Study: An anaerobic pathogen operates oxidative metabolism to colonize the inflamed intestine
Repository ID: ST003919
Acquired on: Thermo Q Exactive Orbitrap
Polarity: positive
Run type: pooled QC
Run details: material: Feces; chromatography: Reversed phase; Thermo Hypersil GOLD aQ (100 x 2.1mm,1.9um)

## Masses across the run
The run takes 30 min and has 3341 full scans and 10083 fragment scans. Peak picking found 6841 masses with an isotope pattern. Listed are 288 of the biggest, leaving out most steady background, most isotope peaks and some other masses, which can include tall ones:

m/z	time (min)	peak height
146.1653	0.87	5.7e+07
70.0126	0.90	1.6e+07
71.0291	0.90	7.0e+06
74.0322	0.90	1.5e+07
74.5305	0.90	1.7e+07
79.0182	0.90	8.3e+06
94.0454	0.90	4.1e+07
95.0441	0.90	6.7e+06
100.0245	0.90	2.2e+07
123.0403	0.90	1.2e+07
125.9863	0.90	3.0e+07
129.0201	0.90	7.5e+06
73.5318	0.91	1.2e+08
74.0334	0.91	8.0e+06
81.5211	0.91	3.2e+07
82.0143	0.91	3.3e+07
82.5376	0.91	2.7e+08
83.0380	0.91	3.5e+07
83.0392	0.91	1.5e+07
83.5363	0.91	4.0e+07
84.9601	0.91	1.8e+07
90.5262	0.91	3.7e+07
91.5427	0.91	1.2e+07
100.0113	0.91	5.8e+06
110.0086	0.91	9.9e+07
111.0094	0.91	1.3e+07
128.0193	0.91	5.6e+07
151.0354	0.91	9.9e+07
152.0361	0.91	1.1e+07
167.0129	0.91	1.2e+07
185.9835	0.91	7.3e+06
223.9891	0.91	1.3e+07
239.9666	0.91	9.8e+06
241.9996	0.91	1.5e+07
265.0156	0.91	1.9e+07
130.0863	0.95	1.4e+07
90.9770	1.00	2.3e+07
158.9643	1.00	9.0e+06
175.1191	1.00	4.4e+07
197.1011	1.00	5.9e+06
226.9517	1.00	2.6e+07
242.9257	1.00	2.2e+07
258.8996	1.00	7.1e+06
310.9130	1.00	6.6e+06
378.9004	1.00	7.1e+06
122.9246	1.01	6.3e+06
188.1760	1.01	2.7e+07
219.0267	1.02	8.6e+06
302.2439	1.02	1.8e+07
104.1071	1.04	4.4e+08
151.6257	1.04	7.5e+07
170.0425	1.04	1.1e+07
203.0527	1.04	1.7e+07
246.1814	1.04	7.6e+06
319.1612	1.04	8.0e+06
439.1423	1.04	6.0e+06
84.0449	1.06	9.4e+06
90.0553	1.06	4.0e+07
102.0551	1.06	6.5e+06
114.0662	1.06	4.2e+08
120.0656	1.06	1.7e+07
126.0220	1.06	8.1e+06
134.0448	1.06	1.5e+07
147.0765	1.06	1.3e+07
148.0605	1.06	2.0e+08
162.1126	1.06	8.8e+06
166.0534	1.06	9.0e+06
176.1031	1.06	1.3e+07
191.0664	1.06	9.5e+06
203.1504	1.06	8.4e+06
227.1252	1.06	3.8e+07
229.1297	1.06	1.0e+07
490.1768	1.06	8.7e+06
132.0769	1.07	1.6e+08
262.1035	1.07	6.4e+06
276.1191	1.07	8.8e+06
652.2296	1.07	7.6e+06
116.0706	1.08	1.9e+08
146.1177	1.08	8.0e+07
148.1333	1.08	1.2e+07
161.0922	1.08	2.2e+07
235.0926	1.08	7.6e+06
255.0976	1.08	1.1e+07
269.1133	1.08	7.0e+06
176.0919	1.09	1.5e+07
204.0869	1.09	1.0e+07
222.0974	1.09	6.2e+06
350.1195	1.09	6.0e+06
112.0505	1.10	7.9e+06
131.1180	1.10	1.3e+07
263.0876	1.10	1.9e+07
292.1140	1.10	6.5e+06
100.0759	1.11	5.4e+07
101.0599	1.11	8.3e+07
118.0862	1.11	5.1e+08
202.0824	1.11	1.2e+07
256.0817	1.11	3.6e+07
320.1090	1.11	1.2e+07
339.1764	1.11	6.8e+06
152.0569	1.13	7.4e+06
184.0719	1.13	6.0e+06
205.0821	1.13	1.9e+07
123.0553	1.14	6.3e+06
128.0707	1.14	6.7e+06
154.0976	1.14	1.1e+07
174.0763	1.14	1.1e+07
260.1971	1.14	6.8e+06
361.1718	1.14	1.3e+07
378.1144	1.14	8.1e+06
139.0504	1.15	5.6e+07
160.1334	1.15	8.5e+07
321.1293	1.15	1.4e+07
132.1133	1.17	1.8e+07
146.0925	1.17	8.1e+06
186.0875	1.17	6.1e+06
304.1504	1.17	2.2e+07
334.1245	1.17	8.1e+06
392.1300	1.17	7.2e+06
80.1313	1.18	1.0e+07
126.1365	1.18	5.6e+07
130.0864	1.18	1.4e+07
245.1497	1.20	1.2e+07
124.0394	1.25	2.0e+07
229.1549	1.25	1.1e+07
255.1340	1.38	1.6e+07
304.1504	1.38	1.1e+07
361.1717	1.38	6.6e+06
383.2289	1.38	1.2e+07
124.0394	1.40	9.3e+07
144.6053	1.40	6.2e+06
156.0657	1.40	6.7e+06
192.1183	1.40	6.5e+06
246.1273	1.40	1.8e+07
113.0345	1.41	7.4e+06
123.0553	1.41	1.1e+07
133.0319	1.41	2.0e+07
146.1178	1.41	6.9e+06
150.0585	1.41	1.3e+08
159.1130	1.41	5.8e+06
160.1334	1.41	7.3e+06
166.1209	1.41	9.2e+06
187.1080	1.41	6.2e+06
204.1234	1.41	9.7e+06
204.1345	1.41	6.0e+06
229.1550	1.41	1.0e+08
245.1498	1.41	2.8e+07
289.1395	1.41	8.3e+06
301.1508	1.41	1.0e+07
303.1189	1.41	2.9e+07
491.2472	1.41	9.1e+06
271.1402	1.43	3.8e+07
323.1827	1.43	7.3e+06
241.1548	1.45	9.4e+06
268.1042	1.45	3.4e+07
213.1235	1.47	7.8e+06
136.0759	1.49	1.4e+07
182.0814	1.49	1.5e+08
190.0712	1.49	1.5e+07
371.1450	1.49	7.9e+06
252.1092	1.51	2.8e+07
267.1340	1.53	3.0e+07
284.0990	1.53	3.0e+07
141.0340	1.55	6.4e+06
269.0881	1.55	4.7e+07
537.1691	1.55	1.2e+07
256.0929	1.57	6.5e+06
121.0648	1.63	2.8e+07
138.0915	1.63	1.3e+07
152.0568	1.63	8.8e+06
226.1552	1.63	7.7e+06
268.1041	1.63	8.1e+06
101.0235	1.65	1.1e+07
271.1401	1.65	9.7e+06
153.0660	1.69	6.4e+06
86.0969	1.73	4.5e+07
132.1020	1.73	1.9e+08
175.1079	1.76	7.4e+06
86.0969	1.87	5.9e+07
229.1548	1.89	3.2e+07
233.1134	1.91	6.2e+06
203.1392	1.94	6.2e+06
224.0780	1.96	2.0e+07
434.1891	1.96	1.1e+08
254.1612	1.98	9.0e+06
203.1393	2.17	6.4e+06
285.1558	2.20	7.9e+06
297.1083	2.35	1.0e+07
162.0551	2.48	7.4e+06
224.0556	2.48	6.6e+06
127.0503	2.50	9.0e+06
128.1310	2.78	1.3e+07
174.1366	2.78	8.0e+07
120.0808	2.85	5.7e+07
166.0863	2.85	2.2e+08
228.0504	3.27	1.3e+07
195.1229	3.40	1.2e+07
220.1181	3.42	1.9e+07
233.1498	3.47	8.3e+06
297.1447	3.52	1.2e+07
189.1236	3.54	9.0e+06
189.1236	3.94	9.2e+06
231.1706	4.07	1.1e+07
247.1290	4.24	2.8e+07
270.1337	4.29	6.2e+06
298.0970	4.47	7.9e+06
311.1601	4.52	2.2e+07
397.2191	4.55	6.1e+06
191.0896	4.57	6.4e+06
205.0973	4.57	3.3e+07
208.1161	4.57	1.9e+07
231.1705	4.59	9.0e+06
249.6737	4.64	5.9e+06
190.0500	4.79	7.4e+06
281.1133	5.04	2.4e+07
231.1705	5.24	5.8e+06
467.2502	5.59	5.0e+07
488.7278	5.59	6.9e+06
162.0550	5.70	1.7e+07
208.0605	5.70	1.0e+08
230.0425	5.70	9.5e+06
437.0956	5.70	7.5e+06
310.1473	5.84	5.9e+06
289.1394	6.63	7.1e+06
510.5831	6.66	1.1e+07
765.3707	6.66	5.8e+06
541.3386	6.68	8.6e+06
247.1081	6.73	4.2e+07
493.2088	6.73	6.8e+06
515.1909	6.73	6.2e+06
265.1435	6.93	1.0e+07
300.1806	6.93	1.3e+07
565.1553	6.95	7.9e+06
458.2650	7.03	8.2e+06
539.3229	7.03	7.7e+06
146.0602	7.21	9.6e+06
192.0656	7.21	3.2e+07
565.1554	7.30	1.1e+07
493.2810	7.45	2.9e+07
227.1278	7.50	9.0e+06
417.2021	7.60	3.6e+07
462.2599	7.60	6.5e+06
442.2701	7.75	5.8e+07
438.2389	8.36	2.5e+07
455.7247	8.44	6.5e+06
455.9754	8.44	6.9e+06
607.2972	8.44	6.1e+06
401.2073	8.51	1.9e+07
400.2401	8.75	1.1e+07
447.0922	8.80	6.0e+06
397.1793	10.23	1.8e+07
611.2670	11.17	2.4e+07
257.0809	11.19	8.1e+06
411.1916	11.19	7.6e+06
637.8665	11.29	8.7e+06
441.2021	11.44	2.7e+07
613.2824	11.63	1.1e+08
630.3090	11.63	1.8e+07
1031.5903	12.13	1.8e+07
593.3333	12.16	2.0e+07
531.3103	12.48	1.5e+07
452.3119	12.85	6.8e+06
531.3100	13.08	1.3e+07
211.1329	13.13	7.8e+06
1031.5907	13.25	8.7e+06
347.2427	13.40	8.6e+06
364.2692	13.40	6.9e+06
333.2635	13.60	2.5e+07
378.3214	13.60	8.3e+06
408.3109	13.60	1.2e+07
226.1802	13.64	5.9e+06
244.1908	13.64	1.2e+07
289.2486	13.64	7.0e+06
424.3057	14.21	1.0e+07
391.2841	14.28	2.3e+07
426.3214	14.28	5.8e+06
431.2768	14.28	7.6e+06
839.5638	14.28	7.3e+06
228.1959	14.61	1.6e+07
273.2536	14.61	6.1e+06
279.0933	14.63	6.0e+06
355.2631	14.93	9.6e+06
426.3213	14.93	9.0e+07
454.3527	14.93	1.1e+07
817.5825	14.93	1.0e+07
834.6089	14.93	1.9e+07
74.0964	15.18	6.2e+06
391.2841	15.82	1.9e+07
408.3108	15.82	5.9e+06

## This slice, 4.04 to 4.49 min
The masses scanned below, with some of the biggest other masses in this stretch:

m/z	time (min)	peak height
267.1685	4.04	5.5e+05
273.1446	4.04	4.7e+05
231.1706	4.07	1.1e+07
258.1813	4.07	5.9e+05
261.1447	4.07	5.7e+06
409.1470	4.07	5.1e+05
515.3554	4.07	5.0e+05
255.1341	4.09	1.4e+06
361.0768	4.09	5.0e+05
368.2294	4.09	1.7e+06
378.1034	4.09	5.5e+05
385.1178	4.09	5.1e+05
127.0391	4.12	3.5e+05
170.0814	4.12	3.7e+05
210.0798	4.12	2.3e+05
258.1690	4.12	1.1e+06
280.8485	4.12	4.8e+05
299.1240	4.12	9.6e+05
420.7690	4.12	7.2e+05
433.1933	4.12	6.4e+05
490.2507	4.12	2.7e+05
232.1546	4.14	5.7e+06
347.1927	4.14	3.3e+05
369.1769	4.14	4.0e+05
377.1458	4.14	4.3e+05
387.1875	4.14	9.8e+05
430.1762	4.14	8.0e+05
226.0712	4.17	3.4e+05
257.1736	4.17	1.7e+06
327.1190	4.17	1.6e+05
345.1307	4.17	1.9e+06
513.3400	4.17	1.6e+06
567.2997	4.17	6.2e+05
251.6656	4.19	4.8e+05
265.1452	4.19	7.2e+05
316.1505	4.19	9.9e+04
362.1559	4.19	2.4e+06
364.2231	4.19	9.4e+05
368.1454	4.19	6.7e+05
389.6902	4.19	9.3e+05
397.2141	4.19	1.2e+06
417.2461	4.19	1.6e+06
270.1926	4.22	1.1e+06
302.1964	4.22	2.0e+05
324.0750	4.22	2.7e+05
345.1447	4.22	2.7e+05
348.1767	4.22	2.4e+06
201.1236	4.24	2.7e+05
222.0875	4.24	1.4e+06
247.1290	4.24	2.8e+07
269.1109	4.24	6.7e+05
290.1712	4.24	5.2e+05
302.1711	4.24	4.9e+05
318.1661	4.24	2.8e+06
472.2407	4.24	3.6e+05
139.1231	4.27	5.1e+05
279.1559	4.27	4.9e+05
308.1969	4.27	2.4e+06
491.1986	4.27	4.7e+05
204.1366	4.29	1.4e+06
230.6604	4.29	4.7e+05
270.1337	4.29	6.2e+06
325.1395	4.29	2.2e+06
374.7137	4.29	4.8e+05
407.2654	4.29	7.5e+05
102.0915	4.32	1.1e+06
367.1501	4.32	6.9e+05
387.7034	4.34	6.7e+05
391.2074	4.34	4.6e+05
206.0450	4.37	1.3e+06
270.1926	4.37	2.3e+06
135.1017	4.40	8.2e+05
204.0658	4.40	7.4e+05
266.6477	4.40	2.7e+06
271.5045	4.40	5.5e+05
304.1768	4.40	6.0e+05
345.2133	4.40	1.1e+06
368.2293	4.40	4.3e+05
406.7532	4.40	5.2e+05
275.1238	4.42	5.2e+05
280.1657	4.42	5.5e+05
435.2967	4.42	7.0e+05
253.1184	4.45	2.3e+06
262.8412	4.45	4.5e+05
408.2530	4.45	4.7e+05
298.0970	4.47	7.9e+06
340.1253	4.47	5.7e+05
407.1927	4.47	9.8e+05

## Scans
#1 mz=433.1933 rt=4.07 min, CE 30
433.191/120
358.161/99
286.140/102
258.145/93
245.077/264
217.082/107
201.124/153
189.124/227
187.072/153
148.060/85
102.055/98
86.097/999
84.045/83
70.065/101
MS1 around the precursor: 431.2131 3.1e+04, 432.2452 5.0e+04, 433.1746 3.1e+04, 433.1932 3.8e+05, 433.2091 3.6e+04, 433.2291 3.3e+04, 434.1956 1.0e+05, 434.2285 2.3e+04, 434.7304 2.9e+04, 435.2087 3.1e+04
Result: Likely formula C17H28N4O9 ([M+H]+, ion C17H29N4O9+). Confidence 0.96. Likely class: Polypeptides.
Fragment ions:
- 70.065 C4H8N+
- 84.045 C4H6NO+
- 86.097 C5H12N+
- 102.055 C4H8NO2+
- 148.060 C5H10NO4+
- 187.072 C7H11N2O4+
- 189.124 C8H17N2O3+
- 201.124 C9H17N2O3+
- 217.082 C8H13N2O5+
- 245.077 C9H13N2O6+
- 258.145 C11H20N3O4+
- 286.140 C12H20N3O5+
- 358.161 C15H24N3O7+ (C2H5NO2 lost)
- 433.191 C17H29N4O9+ (precursor)

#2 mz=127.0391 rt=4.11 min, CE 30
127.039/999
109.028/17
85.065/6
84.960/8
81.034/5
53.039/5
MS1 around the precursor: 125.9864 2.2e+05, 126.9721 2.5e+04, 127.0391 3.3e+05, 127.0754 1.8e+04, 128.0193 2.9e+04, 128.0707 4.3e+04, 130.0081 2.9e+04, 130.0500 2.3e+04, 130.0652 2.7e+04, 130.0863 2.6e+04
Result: Composition C6H7O3+; not identified further. Confidence 1.00.
Fragment ions:
- 53.039 C4H5+ (C2H2O3 lost)
- 81.034 C5H5O+ (CH2O2 lost)
- 109.028 C6H5O2+ (H2O lost)
- 127.039 C6H7O3+ (precursor)

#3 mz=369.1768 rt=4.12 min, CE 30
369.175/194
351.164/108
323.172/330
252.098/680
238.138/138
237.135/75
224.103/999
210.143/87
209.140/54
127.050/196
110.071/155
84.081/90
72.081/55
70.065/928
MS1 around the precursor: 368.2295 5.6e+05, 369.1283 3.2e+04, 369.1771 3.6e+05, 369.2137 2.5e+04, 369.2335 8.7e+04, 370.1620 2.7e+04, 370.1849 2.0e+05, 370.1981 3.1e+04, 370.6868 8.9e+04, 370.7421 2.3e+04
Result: Likely formula C16H24N4O6 ([M+H]+, ion C16H25N4O6+). Confidence 0.87. Likely class: Carboxylic acids and derivatives.
Fragment ions:
- 70.065 C4H8N+
- 72.081 C4H10N+
- 84.081 C5H10N+
- 110.071 C5H8N3+
- 127.050 C5H7N2O2+
- 209.140 C10H17N4O+
- 224.103 C10H14N3O3+
- 237.135 C11H17N4O2+
- 252.098 C11H14N3O4+
- 323.172 C15H23N4O4+ (CH2O2 lost)
- 369.175 C16H25N4O6+ (precursor)

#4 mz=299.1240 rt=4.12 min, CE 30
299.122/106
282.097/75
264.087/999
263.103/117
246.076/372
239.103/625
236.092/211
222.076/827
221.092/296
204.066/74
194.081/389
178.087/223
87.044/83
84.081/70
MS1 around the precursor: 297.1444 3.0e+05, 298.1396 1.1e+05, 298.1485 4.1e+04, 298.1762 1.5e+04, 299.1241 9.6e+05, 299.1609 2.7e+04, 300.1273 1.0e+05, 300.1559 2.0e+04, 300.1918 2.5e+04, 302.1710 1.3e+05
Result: Composition C13H19N2O6+; not identified further. Confidence 0.94.
Fragment ions:
- 84.081 C5H10N+
- 87.044 C4H7O2+
- 178.087 C10H12NO2+
- 194.081 C10H12NO3+
- 204.066 C11H10NO3+
- 221.092 C11H13N2O3+ (C2H6O3 lost)
- 222.076 C11H12NO4+ (C2H7NO2 lost)
- 236.092 C12H14NO4+ (CH5NO2 lost)
- 239.103 C11H15N2O4+ (C2H4O2 lost)
- 246.076 C13H12NO4+ (2 H2O + NH3 lost)
- 263.103 C13H15N2O4+ (2 H2O lost)
- 264.087 C13H14NO5+ (H2O + NH3 lost)
- 282.097 C13H16NO6+ (NH3 lost)
- 299.122 C13H19N2O6+ (precursor)

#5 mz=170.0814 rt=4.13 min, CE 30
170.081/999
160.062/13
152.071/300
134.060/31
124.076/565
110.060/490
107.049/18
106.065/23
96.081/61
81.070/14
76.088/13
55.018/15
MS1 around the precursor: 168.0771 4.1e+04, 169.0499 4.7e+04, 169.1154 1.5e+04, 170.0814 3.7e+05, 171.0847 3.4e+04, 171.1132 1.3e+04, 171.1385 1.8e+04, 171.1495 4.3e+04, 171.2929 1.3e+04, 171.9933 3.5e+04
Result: Composition C8H12NO3+; not identified further. Confidence 1.00.
Fragment ions:
- 96.081 C6H10N+ (C2H2O3 lost)
- 106.065 C7H8N+ (CH2O2 + H2O lost)
- 110.060 C6H8NO+ (C2H4O2 lost)
- 124.076 C7H10NO+ (CH2O2 lost)
- 134.060 C8H8NO+ (2 H2O lost)
- 152.071 C8H10NO2+ (H2O lost)
- 170.081 C8H12NO3+ (precursor)

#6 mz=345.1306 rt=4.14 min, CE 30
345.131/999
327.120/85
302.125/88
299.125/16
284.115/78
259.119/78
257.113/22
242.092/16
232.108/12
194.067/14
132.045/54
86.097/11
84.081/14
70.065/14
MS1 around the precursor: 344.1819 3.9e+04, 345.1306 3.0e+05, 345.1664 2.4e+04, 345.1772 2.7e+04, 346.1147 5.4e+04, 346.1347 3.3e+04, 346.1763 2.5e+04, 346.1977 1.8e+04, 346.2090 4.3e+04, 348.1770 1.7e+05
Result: Best ion formula, uncertain: C15H17N6O4+. Confidence 0.51.
Fragment ions:
- 70.065 C4H8N+
- 84.081 C5H10N+
- 86.097 C5H12N+
- 132.045 C8H6NO+
- 194.067 C7H8N5O2+
- 232.108 C12H14N3O2+
- 242.092 C13H12N3O2+
- 259.119 C13H15N4O2+ (C2H2N2O2 lost)
- 284.115 C14H14N5O2+ (CH3NO2 lost)
- 299.125 C14H15N6O2+ (CH2O2 lost)
- 302.125 C14H16N5O3+ (HNCO lost)
- 327.120 C15H15N6O3+ (H2O lost)
- 345.131 C15H17N6O4+ (precursor)

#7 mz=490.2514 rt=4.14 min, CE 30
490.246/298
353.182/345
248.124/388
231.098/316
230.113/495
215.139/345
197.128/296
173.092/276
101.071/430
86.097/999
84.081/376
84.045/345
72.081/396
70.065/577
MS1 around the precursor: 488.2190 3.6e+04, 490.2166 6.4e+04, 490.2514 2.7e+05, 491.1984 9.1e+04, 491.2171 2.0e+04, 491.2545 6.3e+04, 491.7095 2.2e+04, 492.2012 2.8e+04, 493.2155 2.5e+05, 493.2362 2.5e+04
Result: Likely formula C20H35N5O9 ([M+H]+, ion C20H36N5O9+). Confidence 0.90.
Fragment ions:
- 70.065 C4H8N+
- 72.081 C4H10N+
- 84.045 C4H6NO+
- 84.081 C5H10N+
- 86.097 C5H12N+
- 101.071 C4H9N2O+
- 173.092 C7H13N2O3+
- 197.128 C10H17N2O2+
- 215.139 C10H19N2O3+
- 230.113 C9H16N3O4+
- 231.098 C9H15N2O5+
- 248.124 C9H18N3O5+
- 353.182 C16H25N4O5+
- 490.246 C20H36N5O9+ (precursor)

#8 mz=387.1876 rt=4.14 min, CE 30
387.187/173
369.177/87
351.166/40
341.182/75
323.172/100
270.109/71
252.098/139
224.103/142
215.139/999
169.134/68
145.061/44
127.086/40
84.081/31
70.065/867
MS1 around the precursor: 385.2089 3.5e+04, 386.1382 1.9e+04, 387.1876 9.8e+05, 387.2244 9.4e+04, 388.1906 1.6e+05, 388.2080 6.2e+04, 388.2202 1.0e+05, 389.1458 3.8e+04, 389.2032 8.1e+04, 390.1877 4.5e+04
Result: Likely formula C16H26N4O7 ([M+H]+, ion C16H27N4O7+). Confidence 0.99. Likely class: Polypeptides.
Fragment ions:
- 70.065 C4H8N+
- 145.061 C5H9N2O3+
- 169.134 C9H17N2O+
- 215.139 C10H19N2O3+
- 224.103 C10H14N3O3+
- 252.098 C11H14N3O4+
- 270.109 C11H16N3O5+
- 323.172 C15H23N4O4+ (CH2O2 + H2O lost)
- 341.182 C15H25N4O5+ (CH2O2 lost)
- 369.177 C16H25N4O6+ (H2O lost)
- 387.187 C16H27N4O7+ (precursor)
Possible structures for C16H26N4O7 [M+H]+ (probability):
- 0.19 CC(C)C(NC(=O)C1CCCN1C(=O)CNC(=O)C(N)CC(=O)O)C(=O)O (in silico)
- 0.81 other

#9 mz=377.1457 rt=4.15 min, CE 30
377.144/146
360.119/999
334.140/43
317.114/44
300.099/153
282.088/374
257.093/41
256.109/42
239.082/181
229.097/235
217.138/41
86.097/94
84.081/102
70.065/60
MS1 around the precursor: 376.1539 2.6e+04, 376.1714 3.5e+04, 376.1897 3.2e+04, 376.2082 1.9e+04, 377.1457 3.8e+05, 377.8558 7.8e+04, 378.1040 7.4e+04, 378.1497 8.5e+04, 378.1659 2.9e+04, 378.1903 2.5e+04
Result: Composition C17H21N4O6+; not identified further. Confidence 1.00.
Fragment ions:
- 70.065 C4H8N+
- 84.081 C5H10N+
- 86.097 C5H12N+
- 229.097 C13H13N2O2+
- 239.082 C14H11N2O2+
- 256.109 C14H14N3O2+
- 257.093 C14H13N2O3+
- 282.088 C15H12N3O3+
- 300.099 C15H14N3O4+ (C2H7NO2 lost)
- 317.114 C16H17N2O5+ (CH4N2O lost)
- 334.140 C16H20N3O5+ (HNCO lost)
- 360.119 C17H18N3O6+ (NH3 lost)
- 377.144 C17H21N4O6+ (precursor)

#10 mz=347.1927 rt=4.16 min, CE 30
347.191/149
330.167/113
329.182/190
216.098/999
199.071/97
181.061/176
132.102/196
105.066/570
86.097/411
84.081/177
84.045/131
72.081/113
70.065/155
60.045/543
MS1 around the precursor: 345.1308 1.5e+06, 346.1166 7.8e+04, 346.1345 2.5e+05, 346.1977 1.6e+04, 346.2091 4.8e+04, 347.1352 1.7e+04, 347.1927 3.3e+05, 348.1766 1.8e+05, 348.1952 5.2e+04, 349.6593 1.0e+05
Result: Tentatively Ser-Gln-Ile, CCC(C)C(NC(=O)C(CCC(N)=O)NC(=O)C(N)CO)C(=O)O or a related isomer (C14H26N4O6, [M+H]+). Confidence 0.52. Likely class: Carboxylic acids and derivatives.
Fragment ions:
- 60.045 C2H6NO+
- 70.065 C4H8N+
- 72.081 C4H10N+
- 84.045 C4H6NO+
- 84.081 C5H10N+
- 86.097 C5H12N+
- 105.066 C3H9N2O2+
- 132.102 C6H14NO2+
- 181.061 C8H9N2O3+
- 199.071 C8H11N2O4+
- 216.098 C8H14N3O4+
- 329.182 C14H25N4O5+ (H2O lost)
- 330.167 C14H24N3O6+ (NH3 lost)
- 347.191 C14H27N4O6+ (precursor)
Possible structures for C14H26N4O6 [M+H]+ (probability):
- 0.13 Ser-Gln-Ile, CCC(C)C(NC(=O)C(CCC(N)=O)NC(=O)C(N)CO)C(=O)O
- 0.10 Ser-Gln-Leu, CC(C)CC(NC(=O)C(CCC(N)=O)NC(=O)C(N)CO)C(=O)O
- 0.77 other

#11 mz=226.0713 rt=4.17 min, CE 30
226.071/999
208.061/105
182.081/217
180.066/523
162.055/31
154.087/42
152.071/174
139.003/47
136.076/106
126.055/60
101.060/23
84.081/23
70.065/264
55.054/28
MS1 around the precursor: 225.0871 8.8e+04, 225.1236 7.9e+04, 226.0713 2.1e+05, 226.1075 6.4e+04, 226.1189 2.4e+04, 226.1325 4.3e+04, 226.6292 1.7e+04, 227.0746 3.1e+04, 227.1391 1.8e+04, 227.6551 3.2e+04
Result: Likely formula C10H11NO5 ([M+H]+, ion C10H12NO5+). Confidence 0.80.
Fragment ions:
- 55.054 C4H7+
- 70.065 C4H8N+
- 101.060 C5H9O2+
- 126.055 C6H8NO2+
- 136.076 C8H10NO+ (C2H2O4 lost)
- 152.071 C8H10NO2+ (C2H2O3 lost)
- 154.087 C8H12NO2+ (C2O3 lost)
- 162.055 C9H8NO2+ (CH2O2 + H2O lost)
- 180.066 C9H10NO3+ (CH2O2 lost)
- 182.081 C9H12NO3+ (CO2 lost)
- 208.061 C10H10NO4+ (H2O lost)
- 226.071 C10H12NO5+ (precursor)

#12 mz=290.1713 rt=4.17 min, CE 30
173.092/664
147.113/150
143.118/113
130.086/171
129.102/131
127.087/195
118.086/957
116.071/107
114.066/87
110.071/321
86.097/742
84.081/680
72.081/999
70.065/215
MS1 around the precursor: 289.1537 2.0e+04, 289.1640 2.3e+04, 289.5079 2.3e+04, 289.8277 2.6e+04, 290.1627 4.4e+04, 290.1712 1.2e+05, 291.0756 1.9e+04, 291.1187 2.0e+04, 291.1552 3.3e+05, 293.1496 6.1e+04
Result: Best ion formula, uncertain: C12H24N3O5+. Confidence 0.83. Likely class: Carboxylic acids and derivatives.
Fragment ions:
- 70.065 C4H8N+
- 72.081 C4H10N+
- 84.081 C5H10N+
- 86.097 C5H12N+
- 110.071 C5H8N3+
- 114.066 C4H8N3O+
- 116.071 C5H10NO2+
- 118.086 C5H12NO2+
- 127.087 C6H11N2O+
- 129.102 C6H13N2O+
- 130.086 C6H12NO2+
- 143.118 C7H15N2O+
- 147.113 C6H15N2O2+
- 173.092 C7H13N2O3+
Possible structures for C12H23N3O5 [M+H]+ (probability):
- 0.24 Thr-Ala-Val, CC(NC(=O)C(N)C(C)O)C(=O)NC(C(=O)O)C(C)C
- 0.06 Ala-Thr-Val, CC(N)C(=O)NC(C(=O)NC(C(=O)O)C(C)C)C(C)O
- 0.04 Val-Ala-Thr, CC(NC(=O)C(N)C(C)C)C(=O)NC(C(=O)O)C(C)O
- 0.66 other

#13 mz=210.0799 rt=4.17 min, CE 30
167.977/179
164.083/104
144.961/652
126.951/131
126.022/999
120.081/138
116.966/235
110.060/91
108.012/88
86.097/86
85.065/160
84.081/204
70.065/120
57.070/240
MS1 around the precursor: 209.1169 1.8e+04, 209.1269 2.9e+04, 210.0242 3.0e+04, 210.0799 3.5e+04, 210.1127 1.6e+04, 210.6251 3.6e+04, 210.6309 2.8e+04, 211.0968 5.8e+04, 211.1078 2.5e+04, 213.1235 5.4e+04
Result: Likely formula C7H15NO4S ([M+H]+, ion C7H16NO4S+). Confidence 0.94. Likely class: Fatty Acyls.
Fragment ions:
- 57.070 C4H9+
- 70.065 C4H8N+
- 84.081 C5H10N+
- 85.065 C5H9O+
- 86.097 C5H12N+
- 108.012 C2H6NO2S+
- 110.060 C6H8NO+
- 126.022 C2H8NO3S+ (C5H8O lost)
Possible structures for C7H15NO4S [M+H]+ (probability):
- 0.10 CC(C)CC(=O)NCCS(=O)(=O)O (in silico)
- 0.07 Tau-C5:0, CCCCC(=O)NCCS(=O)(=O)O (in silico)
- 0.83 other

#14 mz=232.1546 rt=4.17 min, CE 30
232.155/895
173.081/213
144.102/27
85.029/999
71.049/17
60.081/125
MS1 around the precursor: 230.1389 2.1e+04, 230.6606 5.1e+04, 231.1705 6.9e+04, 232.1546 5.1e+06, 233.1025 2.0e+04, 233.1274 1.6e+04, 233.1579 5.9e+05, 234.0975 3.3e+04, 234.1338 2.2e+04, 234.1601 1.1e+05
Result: Lipid CAR 4:0 (C11H22NO4, [M]+), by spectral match. Class: acylcarnitine.
Fragment ions:
- 60.081 C3H10N+
- 71.049 C4H7O+
- 85.029 C4H5O2+
- 144.102 C7H14NO2+ (C4H8O2 lost)
- 173.081 C8H13O4+ (C3H9N lost)
- 232.155 C11H22NO4+ (precursor)

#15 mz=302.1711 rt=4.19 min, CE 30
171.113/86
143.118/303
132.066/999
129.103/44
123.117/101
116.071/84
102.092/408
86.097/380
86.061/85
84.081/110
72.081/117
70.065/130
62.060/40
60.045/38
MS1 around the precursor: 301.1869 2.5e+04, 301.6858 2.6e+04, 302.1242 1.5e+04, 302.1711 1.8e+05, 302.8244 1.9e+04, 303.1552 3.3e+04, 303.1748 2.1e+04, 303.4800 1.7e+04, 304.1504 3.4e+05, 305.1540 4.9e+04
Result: Likely formula C13H23N3O5 ([M+H]+, ion C13H24N3O5+). Confidence 0.94. Likely class: Carboxylic acids and derivatives.
Fragment ions:
- 62.060 C2H8NO+
- 70.065 C4H8N+
- 72.081 C4H10N+
- 84.081 C5H10N+
- 86.061 C4H8NO+
- 86.097 C5H12N+
- 102.092 C5H12NO+
- 116.071 C5H10NO2+
- 123.117 C9H15+
- 129.103 C6H13N2O+
- 132.066 C5H10NO3+
- 143.118 C7H15N2O+
- 171.113 C8H15N2O2+
Possible structures for C13H23N3O5 [M+H]+ (probability):
- 0.26 CC(C)CC(NC(=O)CN)C(=O)N1CC(O)CC1C(=O)O
- 0.06 CCC(C)C(NC(=O)CN)C(=O)N1CC(O)CC1C(=O)O (in silico)
- 0.68 other

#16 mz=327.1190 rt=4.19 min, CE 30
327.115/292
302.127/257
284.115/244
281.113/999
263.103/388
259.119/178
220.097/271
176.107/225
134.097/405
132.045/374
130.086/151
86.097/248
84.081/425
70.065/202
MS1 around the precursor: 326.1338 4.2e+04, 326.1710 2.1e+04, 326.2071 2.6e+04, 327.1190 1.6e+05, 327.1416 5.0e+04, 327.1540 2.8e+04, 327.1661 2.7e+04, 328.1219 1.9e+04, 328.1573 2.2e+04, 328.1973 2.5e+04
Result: Appears at about the same time as scan 6, which has this ion among its fragments, so it may be a piece formed before the scan. From this scan alone: Best ion formula, uncertain: C14H19N2O7+. Confidence 0.59.
Fragment ions:
- 70.065 C4H8N+
- 84.081 C5H10N+
- 86.097 C5H12N+
- 130.086 C6H12NO2+
- 132.045 C8H6NO+
- 134.097 C9H12N+
- 176.107 C11H14NO+
- 220.097 C12H14NO3+
- 263.103 C13H15N2O4+ (CH2O2 + H2O lost)
- 281.113 C13H17N2O5+ (CH2O2 lost)
- 327.115 C14H19N2O7+ (precursor)

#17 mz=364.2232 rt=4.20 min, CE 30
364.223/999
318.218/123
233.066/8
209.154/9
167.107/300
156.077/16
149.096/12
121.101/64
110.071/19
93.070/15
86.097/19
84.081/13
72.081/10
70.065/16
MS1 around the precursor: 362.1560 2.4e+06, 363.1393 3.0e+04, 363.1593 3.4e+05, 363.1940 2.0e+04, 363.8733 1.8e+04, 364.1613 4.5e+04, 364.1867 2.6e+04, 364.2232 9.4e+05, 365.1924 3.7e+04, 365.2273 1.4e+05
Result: Best ion formula, uncertain: C19H30N3O4+. Confidence 0.72.
Fragment ions:
- 70.065 C4H8N+
- 84.081 C5H10N+
- 86.097 C5H12N+
- 93.070 C7H9+
- 110.071 C5H8N3+
- 121.101 C9H13+
- 149.096 C10H13O+
- 156.077 C6H10N3O2+
- 167.107 C10H15O2+
- 318.218 C18H28N3O2+ (CH2O2 lost)
- 364.223 C19H30N3O4+ (precursor)

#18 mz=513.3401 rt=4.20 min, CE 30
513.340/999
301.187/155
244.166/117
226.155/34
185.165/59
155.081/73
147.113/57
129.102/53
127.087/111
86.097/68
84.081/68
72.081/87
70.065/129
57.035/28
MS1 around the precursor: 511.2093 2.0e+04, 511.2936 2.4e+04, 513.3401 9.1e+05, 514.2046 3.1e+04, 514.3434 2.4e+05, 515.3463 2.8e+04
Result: Likely formula C24H44N6O6 ([M+H]+, ion C24H45N6O6+). Confidence 0.95. Likely class: Polypeptides.
Fragment ions:
- 70.065 C4H8N+
- 72.081 C4H10N+
- 84.081 C5H10N+
- 86.097 C5H12N+
- 127.087 C6H11N2O+
- 129.102 C6H13N2O+
- 147.113 C6H15N2O2+
- 155.081 C7H11N2O2+
- 185.165 C10H21N2O+
- 226.155 C11H20N3O2+
- 244.166 C11H22N3O3+
- 301.187 C13H25N4O4+
- 513.340 C24H45N6O6+ (precursor)

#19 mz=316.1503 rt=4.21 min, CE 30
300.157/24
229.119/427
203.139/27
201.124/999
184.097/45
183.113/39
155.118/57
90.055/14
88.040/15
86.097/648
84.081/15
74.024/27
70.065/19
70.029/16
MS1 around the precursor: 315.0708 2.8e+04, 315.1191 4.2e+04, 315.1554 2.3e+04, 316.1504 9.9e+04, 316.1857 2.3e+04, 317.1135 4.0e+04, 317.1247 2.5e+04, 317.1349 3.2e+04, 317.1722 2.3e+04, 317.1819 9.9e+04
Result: Composition C13H22N3O6+; not identified further. Confidence 0.92.
Fragment ions:
- 86.097 C5H12N+
- 155.118 C8H15N2O+
- 184.097 C9H14NO3+
- 201.124 C9H17N2O3+
- 229.119 C10H17N2O4+ (C3H5NO2 lost)

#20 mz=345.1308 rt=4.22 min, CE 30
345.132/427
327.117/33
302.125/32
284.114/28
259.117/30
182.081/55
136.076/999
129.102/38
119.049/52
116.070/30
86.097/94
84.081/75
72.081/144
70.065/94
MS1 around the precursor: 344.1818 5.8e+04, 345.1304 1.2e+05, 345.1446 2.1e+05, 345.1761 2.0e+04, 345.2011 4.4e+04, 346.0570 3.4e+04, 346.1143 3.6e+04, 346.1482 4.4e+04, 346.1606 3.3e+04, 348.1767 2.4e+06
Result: By mass alone: 136.076 C8H10NO+, 119.049 C8H7O+, 86.097 C5H12N+, 84.081 C5H10N+, 72.081 C4H10N+, 70.065 C4H8N+. Commonly read as 136.076 (tyrosine immonium), though other structures fit. The spectrum may be mixed.

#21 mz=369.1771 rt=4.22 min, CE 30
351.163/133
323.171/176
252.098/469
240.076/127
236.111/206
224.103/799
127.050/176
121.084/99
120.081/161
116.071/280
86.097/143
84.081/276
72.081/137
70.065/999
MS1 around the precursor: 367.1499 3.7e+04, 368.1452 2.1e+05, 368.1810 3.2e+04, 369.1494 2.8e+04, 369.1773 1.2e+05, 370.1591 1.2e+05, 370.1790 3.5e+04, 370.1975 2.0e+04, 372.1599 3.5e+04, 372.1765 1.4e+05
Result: Appears at about the same time as scan 8, and together they fit one molecule, C16H26N4O7, as [M+H]+ there and [M+H-H2O]+ here. The ion is then C16H25N4O6+.
Fragment ions:
- 70.065 C4H8N+
- 72.081 C4H10N+
- 84.081 C5H10N+
- 86.097 C5H12N+
- 116.071 C5H10NO2+
- 120.081 C8H10N+
- 127.050 C5H7N2O2+
- 224.103 C10H14N3O3+
- 240.076 C13H10N3O2+
- 252.098 C11H14N3O4+
- 323.171 C15H23N4O4+ (CH2O2 lost)

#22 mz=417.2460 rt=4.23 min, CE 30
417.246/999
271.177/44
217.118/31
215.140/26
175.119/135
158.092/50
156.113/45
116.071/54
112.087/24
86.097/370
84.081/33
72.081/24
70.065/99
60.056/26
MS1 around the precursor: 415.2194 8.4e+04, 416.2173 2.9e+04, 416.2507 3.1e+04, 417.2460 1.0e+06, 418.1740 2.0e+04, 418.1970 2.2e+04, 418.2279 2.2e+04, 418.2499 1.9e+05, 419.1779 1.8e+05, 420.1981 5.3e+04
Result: Likely formula C17H32N6O6 ([M+H]+, ion C17H33N6O6+). Confidence 0.99. Likely class: Polypeptides.
Fragment ions:
- 70.065 C4H8N+
- 72.081 C4H10N+
- 84.081 C5H10N+
- 86.097 C5H12N+
- 112.087 C5H10N3+
- 116.071 C5H10NO2+
- 156.113 C7H14N3O+
- 158.092 C6H12N3O2+
- 175.119 C6H15N4O2+
- 215.140 C10H19N2O3+
- 217.118 C9H17N2O4+
- 271.177 C12H23N4O3+
- 417.246 C17H33N6O6+ (precursor)

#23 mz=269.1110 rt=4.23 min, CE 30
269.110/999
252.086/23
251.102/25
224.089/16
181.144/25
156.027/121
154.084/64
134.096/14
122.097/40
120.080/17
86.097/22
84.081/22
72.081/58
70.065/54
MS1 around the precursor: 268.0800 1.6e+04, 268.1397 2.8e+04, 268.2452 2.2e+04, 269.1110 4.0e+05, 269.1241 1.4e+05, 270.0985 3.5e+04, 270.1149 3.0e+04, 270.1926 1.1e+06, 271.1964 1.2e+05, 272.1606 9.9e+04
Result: Likely formula C10H18N2O5 ([M+Na]+, ion C10H18N2NaO5+). Confidence 0.99.
Fragment ions:
- 70.065 C4H8N+
- 72.081 C4H10N+
- 84.081 C5H10N+
- 86.097 C5H12N+
- 120.080 C8H10N+
- 122.097 C8H12N+
- 134.096 C9H12N+
- 154.084 C6H13NNaO2+
- 156.027 C4H7NNaO4+
- 224.089 C9H15NNaO4+ (CH3NO lost)
- 269.110 C10H18N2NaO5+ (precursor)

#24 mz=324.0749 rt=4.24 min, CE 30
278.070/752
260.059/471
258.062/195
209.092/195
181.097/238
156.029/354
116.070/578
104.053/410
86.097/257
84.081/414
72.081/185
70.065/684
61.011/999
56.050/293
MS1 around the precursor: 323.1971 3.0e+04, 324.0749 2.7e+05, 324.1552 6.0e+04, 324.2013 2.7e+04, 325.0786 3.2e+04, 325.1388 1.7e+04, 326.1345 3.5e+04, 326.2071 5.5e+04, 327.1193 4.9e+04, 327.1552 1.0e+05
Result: Likely formula C11H17NO8S ([M+H]+, ion C11H18NO8S+). Confidence 0.97. Likely class: Carboxylic acids and derivatives.
Fragment ions:
- 56.050 C3H6N+
- 61.011 C2H5S+
- 70.065 C4H8N+
- 72.081 C4H10N+
- 84.081 C5H10N+
- 86.097 C5H12N+
- 104.053 C4H10NS+
- 116.070 C5H10NO2+
- 156.029 C6H6NO4+
- 258.062 C10H12NO7+
- 260.059 C10H14NO5S+ (CH2O2 + H2O lost)
- 278.070 C10H16NO6S+ (CH2O2 lost)
Possible structures for C11H17NO8S [M+H]+ (probability):
- 0.20 CSCCC(NC(=O)CC(O)(CC(=O)O)C(=O)O)C(=O)O
- 0.15 CSCCC(NC(=O)C(O)(CC(=O)O)CC(=O)O)C(=O)O
- 0.03 CSCCC(N)C(=O)OC(=O)CC(O)(CC(=O)O)C(=O)O
- 0.62 other

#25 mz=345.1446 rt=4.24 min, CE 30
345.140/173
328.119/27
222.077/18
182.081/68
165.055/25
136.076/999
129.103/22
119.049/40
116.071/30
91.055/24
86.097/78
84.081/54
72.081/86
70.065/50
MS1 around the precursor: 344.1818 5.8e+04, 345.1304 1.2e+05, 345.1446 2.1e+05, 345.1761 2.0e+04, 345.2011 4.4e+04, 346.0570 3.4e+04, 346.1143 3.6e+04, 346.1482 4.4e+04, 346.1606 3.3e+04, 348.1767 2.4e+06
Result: [M+H]+ of C18H20N2O5. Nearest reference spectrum Tyr-Tyr, NC(Cc1ccc(O)cc1)C(O)=NC(Cc1ccc(O)cc1)C(=O)O; the fit is partial, so an isomer is as likely. Belongs to Organic acids and derivatives > Carboxylic acids and derivatives.
Fragment ions:
- 91.055 C7H7+
- 119.049 C8H7O+
- 136.076 C8H10NO+
- 165.055 C9H9O3+
- 182.081 C9H12NO3+
- 222.077 C11H12NO4+
- 328.119 C18H18NO5+ (NH3 lost)

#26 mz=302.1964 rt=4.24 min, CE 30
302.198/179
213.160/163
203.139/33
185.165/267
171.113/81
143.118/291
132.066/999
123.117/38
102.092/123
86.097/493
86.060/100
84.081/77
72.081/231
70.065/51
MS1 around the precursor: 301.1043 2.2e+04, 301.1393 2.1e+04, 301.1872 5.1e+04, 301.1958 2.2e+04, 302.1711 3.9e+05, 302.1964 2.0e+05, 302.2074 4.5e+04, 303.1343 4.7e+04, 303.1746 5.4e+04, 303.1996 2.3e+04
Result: Best ion formula, uncertain: C15H28NO5+. This spectrum alone may not be enough to confirm it. Confidence 0.84. The spectrum may be mixed.

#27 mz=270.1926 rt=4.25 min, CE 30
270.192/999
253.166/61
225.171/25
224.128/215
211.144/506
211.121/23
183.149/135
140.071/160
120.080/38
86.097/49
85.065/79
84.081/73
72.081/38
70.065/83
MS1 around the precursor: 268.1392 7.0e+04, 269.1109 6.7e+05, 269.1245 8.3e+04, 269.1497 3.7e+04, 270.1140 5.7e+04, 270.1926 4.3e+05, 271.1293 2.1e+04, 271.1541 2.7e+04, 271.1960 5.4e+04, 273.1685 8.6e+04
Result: Likely formula C12H23N5O2 ([M+H]+, ion C12H24N5O2+). Confidence 0.91. Likely class: Carboxylic acids and derivatives.
Fragment ions:
- 70.065 C4H8N+
- 72.081 C4H10N+
- 84.081 C5H10N+
- 85.065 C5H9O+
- 86.097 C5H12N+
- 120.080 C8H10N+
- 140.071 C7H10NO2+
- 183.149 C10H19N2O+ (C2H5N3O lost)
- 211.144 C11H19N2O2+ (CH5N3 lost)
- 225.171 C11H21N4O+ (CH3NO lost)
- 253.166 C12H21N4O2+ (NH3 lost)
- 270.192 C12H24N5O2+ (precursor)
Possible structures for C12H23N5O2 [M+H]+ (probability):
- 0.45 cyclo(L-Leu-Arg), CC(C)CC1NC(=O)C(CCCNC(=N)N)NC1=O
- 0.04 CCC(C)C1NC(=O)C(CCCNC(=N)N)NC1=O (in silico)
- 0.51 other

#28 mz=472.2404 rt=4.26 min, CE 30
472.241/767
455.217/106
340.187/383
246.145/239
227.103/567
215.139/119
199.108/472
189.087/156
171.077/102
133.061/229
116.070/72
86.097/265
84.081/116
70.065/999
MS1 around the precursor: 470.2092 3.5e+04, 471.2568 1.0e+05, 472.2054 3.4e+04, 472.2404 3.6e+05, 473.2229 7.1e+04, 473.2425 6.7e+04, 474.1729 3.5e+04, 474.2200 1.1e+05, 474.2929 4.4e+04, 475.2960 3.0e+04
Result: Likely formula C20H33N5O8 ([M+H]+, ion C20H34N5O8+). Confidence 0.98. Likely class: Polypeptides.
Fragment ions:
- 70.065 C4H8N+
- 84.081 C5H10N+
- 86.097 C5H12N+
- 116.070 C5H10NO2+
- 133.061 C4H9N2O3+
- 171.077 C7H11N2O3+
- 189.087 C7H13N2O4+
- 199.108 C9H15N2O3+
- 215.139 C10H19N2O3+
- 227.103 C10H15N2O4+
- 246.145 C10H20N3O4+
- 340.187 C16H26N3O5+
- 472.241 C20H34N5O8+ (precursor)
Possible structures for C20H33N5O8 [M+H]+ (probability):
- 0.08 CCC(C)C(NC(=O)C(CCC(=O)O)NC(=O)C1CCCN1)C(=O)NC(CC(N)=O)C(=O)O (in silico)
- 0.07 CC(C)CC(NC(=O)C(CCC(=O)O)NC(=O)C1CCCN1)C(=O)NC(CC(N)=O)C(=O)O (in silico)
- 0.85 other

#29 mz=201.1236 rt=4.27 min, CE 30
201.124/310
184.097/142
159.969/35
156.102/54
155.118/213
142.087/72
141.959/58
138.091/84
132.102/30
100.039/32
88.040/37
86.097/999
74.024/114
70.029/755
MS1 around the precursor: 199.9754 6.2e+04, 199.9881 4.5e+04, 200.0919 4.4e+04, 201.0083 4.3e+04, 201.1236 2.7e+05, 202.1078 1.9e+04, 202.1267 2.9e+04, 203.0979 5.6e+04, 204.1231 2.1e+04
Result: Composition C9H17N2O3+; not identified further. Confidence 1.00. Likely class: Carboxylic acids and derivatives. May be an in-source fragment.
Fragment ions:
- 70.029 C3H4NO+
- 74.024 C2H4NO2+
- 86.097 C5H12N+
- 138.091 C8H12NO+ (CH5NO2 lost)
- 142.087 C7H12NO2+ (C2H5NO lost)
- 155.118 C8H15N2O+ (CH2O2 lost)
- 156.102 C8H14NO2+ (CH3NO lost)
- 184.097 C9H14NO3+ (NH3 lost)
- 201.124 C9H17N2O3+ (precursor)

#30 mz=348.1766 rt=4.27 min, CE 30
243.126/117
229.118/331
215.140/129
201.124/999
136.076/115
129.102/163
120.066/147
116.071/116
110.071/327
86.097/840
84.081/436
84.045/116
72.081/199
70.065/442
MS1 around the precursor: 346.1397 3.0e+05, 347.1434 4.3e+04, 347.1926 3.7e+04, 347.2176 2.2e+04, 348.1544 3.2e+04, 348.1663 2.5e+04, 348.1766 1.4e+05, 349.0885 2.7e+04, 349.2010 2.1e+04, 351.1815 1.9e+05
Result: Likely formula C14H25N3O7 ([M+H]+, ion C14H26N3O7+). Confidence 0.96.
Fragment ions:
- 70.065 C4H8N+
- 72.081 C4H10N+
- 84.045 C4H6NO+
- 84.081 C5H10N+
- 86.097 C5H12N+
- 110.071 C5H8N3+
- 116.071 C5H10NO2+
- 120.066 C4H10NO3+
- 129.102 C6H13N2O+
- 136.076 C8H10NO+
- 201.124 C9H17N2O3+
- 229.118 C10H17N2O4+

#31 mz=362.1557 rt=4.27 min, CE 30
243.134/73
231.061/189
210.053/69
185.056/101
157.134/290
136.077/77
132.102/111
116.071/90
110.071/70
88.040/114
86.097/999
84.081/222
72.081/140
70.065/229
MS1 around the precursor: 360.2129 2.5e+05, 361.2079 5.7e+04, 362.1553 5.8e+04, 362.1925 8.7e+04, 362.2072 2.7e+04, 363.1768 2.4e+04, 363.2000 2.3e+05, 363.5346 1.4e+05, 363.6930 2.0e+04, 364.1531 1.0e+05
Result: Likely formula C14H23N3O8 ([M+H]+, ion C14H24N3O8+). Confidence 0.94.
Fragment ions:
- 70.065 C4H8N+
- 72.081 C4H10N+
- 84.081 C5H10N+
- 86.097 C5H12N+
- 88.040 C3H6NO2+
- 110.071 C5H8N3+
- 116.071 C5H10NO2+
- 132.102 C6H14NO2+
- 136.077 C8H10NO+
- 157.134 C8H17N2O+
- 185.056 C7H9N2O4+
- 231.061 C8H11N2O6+
- 243.134 C11H19N2O4+
Possible structures for C14H23N3O8 [M+H]+ (probability):
- 0.31 Asp-Asp-Ile, CCC(C)C(NC(=O)C(CC(=O)O)NC(=O)C(N)CC(=O)O)C(=O)O
- 0.12 Asp-Asp-Leu, CC(C)CC(NC(=O)C(CC(=O)O)NC(=O)C(N)CC(=O)O)C(=O)O
- 0.57 other

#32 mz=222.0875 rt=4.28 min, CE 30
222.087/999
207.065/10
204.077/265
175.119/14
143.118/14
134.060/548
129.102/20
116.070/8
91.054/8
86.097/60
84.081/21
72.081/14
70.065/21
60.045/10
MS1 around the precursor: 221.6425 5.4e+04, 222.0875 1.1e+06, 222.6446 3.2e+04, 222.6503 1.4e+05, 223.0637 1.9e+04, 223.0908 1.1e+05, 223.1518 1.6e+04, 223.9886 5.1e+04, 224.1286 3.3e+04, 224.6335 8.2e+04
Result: Composition C10H12N3O3+; not identified further. Confidence 0.99.
Fragment ions:
- 134.060 C8H8NO+ (C2H4N2O2 lost)
- 204.077 C10H10N3O2+ (H2O lost)
- 222.087 C10H12N3O3+ (precursor)

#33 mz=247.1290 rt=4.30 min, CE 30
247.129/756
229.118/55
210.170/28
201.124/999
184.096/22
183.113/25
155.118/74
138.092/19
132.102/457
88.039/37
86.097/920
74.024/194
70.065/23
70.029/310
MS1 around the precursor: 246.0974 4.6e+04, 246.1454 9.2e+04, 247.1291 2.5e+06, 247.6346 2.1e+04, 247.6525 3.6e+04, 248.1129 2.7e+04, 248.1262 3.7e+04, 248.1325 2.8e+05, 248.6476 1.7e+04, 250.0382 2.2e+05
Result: Appears at about the same time as scan 23, and together they fit one molecule, C10H18N2O5, as [M+Na]+ there and [M+H]+ here. So this ion is probably C10H19N2O5+.
Fragment ions:
- 70.029 C3H4NO+
- 74.024 C2H4NO2+
- 86.097 C5H12N+
- 132.102 C6H14NO2+
- 155.118 C8H15N2O+ (C2H4O4 lost)
- 201.124 C9H17N2O3+ (CH2O2 lost)
- 229.118 C10H17N2O4+ (H2O lost)
- 247.129 C10H19N2O5+ (precursor)

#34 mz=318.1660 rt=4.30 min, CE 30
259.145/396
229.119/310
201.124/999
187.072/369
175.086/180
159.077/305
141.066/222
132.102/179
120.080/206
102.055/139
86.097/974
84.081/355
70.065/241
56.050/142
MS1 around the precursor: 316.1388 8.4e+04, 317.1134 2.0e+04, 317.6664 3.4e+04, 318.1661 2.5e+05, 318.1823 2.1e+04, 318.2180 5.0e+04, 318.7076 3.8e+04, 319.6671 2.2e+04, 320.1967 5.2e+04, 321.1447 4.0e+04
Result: Likely formula C13H23N3O6 ([M+H]+, ion C13H24N3O6+). Confidence 0.92.
Fragment ions:
- 56.050 C3H6N+
- 70.065 C4H8N+
- 84.081 C5H10N+
- 86.097 C5H12N+
- 102.055 C4H8NO2+
- 120.080 C8H10N+
- 132.102 C6H14NO2+
- 141.066 C6H9N2O2+
- 159.077 C6H11N2O3+
- 175.086 C10H11N2O+
- 187.072 C7H11N2O4+
- 201.124 C9H17N2O3+
- 229.119 C10H17N2O4+ (C3H7NO2 lost)

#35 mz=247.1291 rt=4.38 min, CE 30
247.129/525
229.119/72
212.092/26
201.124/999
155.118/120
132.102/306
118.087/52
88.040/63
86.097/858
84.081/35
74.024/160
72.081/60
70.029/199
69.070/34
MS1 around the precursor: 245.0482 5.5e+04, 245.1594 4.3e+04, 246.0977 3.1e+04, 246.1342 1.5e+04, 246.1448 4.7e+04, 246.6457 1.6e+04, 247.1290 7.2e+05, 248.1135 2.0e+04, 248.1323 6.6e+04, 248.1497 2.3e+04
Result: Appears at about the same time as scan 23, and together they fit one molecule, C10H18N2O5, as [M+Na]+ there and [M+H]+ here. That would make the ion C10H19N2O5+.
Fragment ions:
- 70.029 C3H4NO+
- 72.081 C4H10N+
- 74.024 C2H4NO2+
- 86.097 C5H12N+
- 88.040 C3H6NO2+
- 118.087 C5H12NO2+
- 132.102 C6H14NO2+
- 155.118 C8H15N2O+ (C2H4O4 lost)
- 201.124 C9H17N2O3+ (CH2O2 lost)
- 229.119 C10H17N2O4+ (H2O lost)
- 247.129 C10H19N2O5+ (precursor)
Possible structures for C10H18N2O5 [M+H]+ (probability):
- 0.43 beta-Aspartylleucine, CC(C)CC(NC(=O)CC(N)C(=O)O)C(=O)O
- 0.03 Asp-Ile, CCC(C)C(NC(=O)C(N)CC(=O)O)C(=O)O
- 0.54 other

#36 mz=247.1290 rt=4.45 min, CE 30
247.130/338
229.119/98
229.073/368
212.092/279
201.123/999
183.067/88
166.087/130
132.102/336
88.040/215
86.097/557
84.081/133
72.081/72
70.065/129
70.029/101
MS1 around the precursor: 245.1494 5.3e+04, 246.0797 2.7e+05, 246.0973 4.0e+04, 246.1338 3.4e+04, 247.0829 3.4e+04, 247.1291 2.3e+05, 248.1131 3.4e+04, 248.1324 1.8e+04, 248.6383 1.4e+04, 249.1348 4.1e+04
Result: This mass peaks at the same time as that of scan 23, and the two masses fit one molecule, C10H18N2O5, as [M+Na]+ there and [M+H]+ here. So this ion is probably C10H19N2O5+.
Fragment ions:
- 70.029 C3H4NO+
- 70.065 C4H8N+
- 72.081 C4H10N+
- 84.081 C5H10N+
- 86.097 C5H12N+
- 88.040 C3H6NO2+
- 132.102 C6H14NO2+
- 166.087 C9H12NO2+
- 201.123 C9H17N2O3+ (CH2O2 lost)
- 212.092 C10H14NO4+ (H2O + NH3 lost)
- 229.119 C10H17N2O4+ (H2O lost)
- 247.130 C10H19N2O5+ (precursor)

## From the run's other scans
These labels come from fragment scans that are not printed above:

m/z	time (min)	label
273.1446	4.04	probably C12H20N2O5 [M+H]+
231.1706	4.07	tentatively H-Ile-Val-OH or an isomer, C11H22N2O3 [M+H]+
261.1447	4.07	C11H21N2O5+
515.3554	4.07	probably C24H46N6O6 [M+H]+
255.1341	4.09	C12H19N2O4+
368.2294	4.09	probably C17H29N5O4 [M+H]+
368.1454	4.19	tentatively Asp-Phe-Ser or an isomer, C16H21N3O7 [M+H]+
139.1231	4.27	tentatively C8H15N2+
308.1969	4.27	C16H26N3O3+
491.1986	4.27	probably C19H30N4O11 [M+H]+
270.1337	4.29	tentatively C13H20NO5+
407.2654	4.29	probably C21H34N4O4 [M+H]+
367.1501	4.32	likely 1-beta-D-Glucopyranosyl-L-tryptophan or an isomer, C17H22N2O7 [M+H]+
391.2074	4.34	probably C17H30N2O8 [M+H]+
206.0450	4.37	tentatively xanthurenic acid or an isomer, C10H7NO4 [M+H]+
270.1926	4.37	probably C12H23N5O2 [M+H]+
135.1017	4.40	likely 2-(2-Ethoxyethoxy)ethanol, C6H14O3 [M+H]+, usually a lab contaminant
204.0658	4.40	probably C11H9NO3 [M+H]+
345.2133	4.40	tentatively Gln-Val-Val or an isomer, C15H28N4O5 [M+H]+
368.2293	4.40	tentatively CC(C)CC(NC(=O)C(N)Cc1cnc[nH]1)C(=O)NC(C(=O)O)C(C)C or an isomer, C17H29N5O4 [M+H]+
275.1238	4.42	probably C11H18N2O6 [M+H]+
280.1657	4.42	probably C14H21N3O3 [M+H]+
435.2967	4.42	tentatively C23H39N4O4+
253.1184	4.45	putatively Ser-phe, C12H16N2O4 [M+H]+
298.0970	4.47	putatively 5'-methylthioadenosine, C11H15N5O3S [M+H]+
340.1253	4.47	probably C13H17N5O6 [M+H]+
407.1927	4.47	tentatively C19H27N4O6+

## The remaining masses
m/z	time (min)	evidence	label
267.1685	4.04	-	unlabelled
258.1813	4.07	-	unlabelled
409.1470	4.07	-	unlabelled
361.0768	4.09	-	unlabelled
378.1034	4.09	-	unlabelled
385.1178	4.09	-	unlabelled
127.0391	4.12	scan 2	C6H7O3+
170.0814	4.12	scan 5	C8H12NO3+
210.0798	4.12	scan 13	probably C7H15NO4S [M+H]+
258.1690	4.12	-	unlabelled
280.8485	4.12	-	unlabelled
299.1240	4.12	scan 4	C13H19N2O6+
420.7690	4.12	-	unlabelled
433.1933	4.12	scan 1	probably C17H28N4O9 [M+H]+
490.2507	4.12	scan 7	probably C20H35N5O9 [M+H]+
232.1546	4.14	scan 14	putatively CAR 4:0, C11H22NO4 [M]+
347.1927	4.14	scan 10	tentatively Ser-Gln-Ile or an isomer, C14H26N4O6 [M+H]+
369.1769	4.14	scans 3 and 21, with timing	probably [M+H-H2O]+ of the molecule that gives 387.1875 (C16H26N4O7)
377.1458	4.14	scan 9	C17H21N4O6+
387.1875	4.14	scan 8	probably C16H26N4O7 [M+H]+
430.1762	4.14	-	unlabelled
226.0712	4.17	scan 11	probably C10H11NO5 [M+H]+
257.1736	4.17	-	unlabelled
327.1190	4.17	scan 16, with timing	C14H19N2O7+, probably an in-source fragment of the molecule that gives 345.1307 (tentatively C15H17N6O4+)
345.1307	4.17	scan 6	tentatively C15H17N6O4+
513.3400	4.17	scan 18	probably C24H44N6O6 [M+H]+
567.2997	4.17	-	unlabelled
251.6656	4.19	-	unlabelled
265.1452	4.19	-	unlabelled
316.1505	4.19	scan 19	C13H22N3O6+
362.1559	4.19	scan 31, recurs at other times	probably C14H23N3O8 [M+H]+ (perhaps background, or a peak's tail)
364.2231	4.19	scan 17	tentatively C19H30N3O4+
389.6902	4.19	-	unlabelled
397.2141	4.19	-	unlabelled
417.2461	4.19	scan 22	probably C17H32N6O6 [M+H]+
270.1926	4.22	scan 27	probably C12H23N5O2 [M+H]+
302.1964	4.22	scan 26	tentatively C15H28NO5+ (the spectrum may be mixed)
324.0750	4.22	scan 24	probably C11H17NO8S [M+H]+
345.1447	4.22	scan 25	tentatively Tyr-Tyr or an isomer, C18H20N2O5 [M+H]+
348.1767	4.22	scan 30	probably C14H25N3O7 [M+H]+
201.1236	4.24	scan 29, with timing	C9H17N2O3+, probably an in-source fragment of the molecule that gives 247.1290 (C10H18N2O5)
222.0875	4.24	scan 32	C10H12N3O3+
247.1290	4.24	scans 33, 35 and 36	probably C10H18N2O5 [M+H]+
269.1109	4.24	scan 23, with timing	probably [M+Na]+ of the molecule that gives 247.1290 (C10H18N2O5)
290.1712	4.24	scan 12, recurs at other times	tentatively C12H24N3O5+ (perhaps background, or a peak's tail)
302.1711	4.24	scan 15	probably C13H23N3O5 [M+H]+
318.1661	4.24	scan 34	probably C13H23N3O6 [M+H]+
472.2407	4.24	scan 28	probably C20H33N5O8 [M+H]+
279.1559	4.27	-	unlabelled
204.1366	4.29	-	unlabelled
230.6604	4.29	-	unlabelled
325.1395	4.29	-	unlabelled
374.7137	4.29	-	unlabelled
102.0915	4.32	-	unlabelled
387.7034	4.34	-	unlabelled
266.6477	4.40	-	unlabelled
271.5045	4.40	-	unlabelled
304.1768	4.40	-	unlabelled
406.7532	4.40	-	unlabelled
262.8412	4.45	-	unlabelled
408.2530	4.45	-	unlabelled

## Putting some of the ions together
- At 4.14 min, 2 masses probably come from one molecule, C16H26N4O7: 387.1875 [M+H]+ and 369.1769 [M+H-H2O]+.
- At 4.24 min, 3 masses probably come from one molecule, C10H18N2O5: 247.1290 [M+H]+, 269.1109 [M+Na]+ and 201.1236 fragment.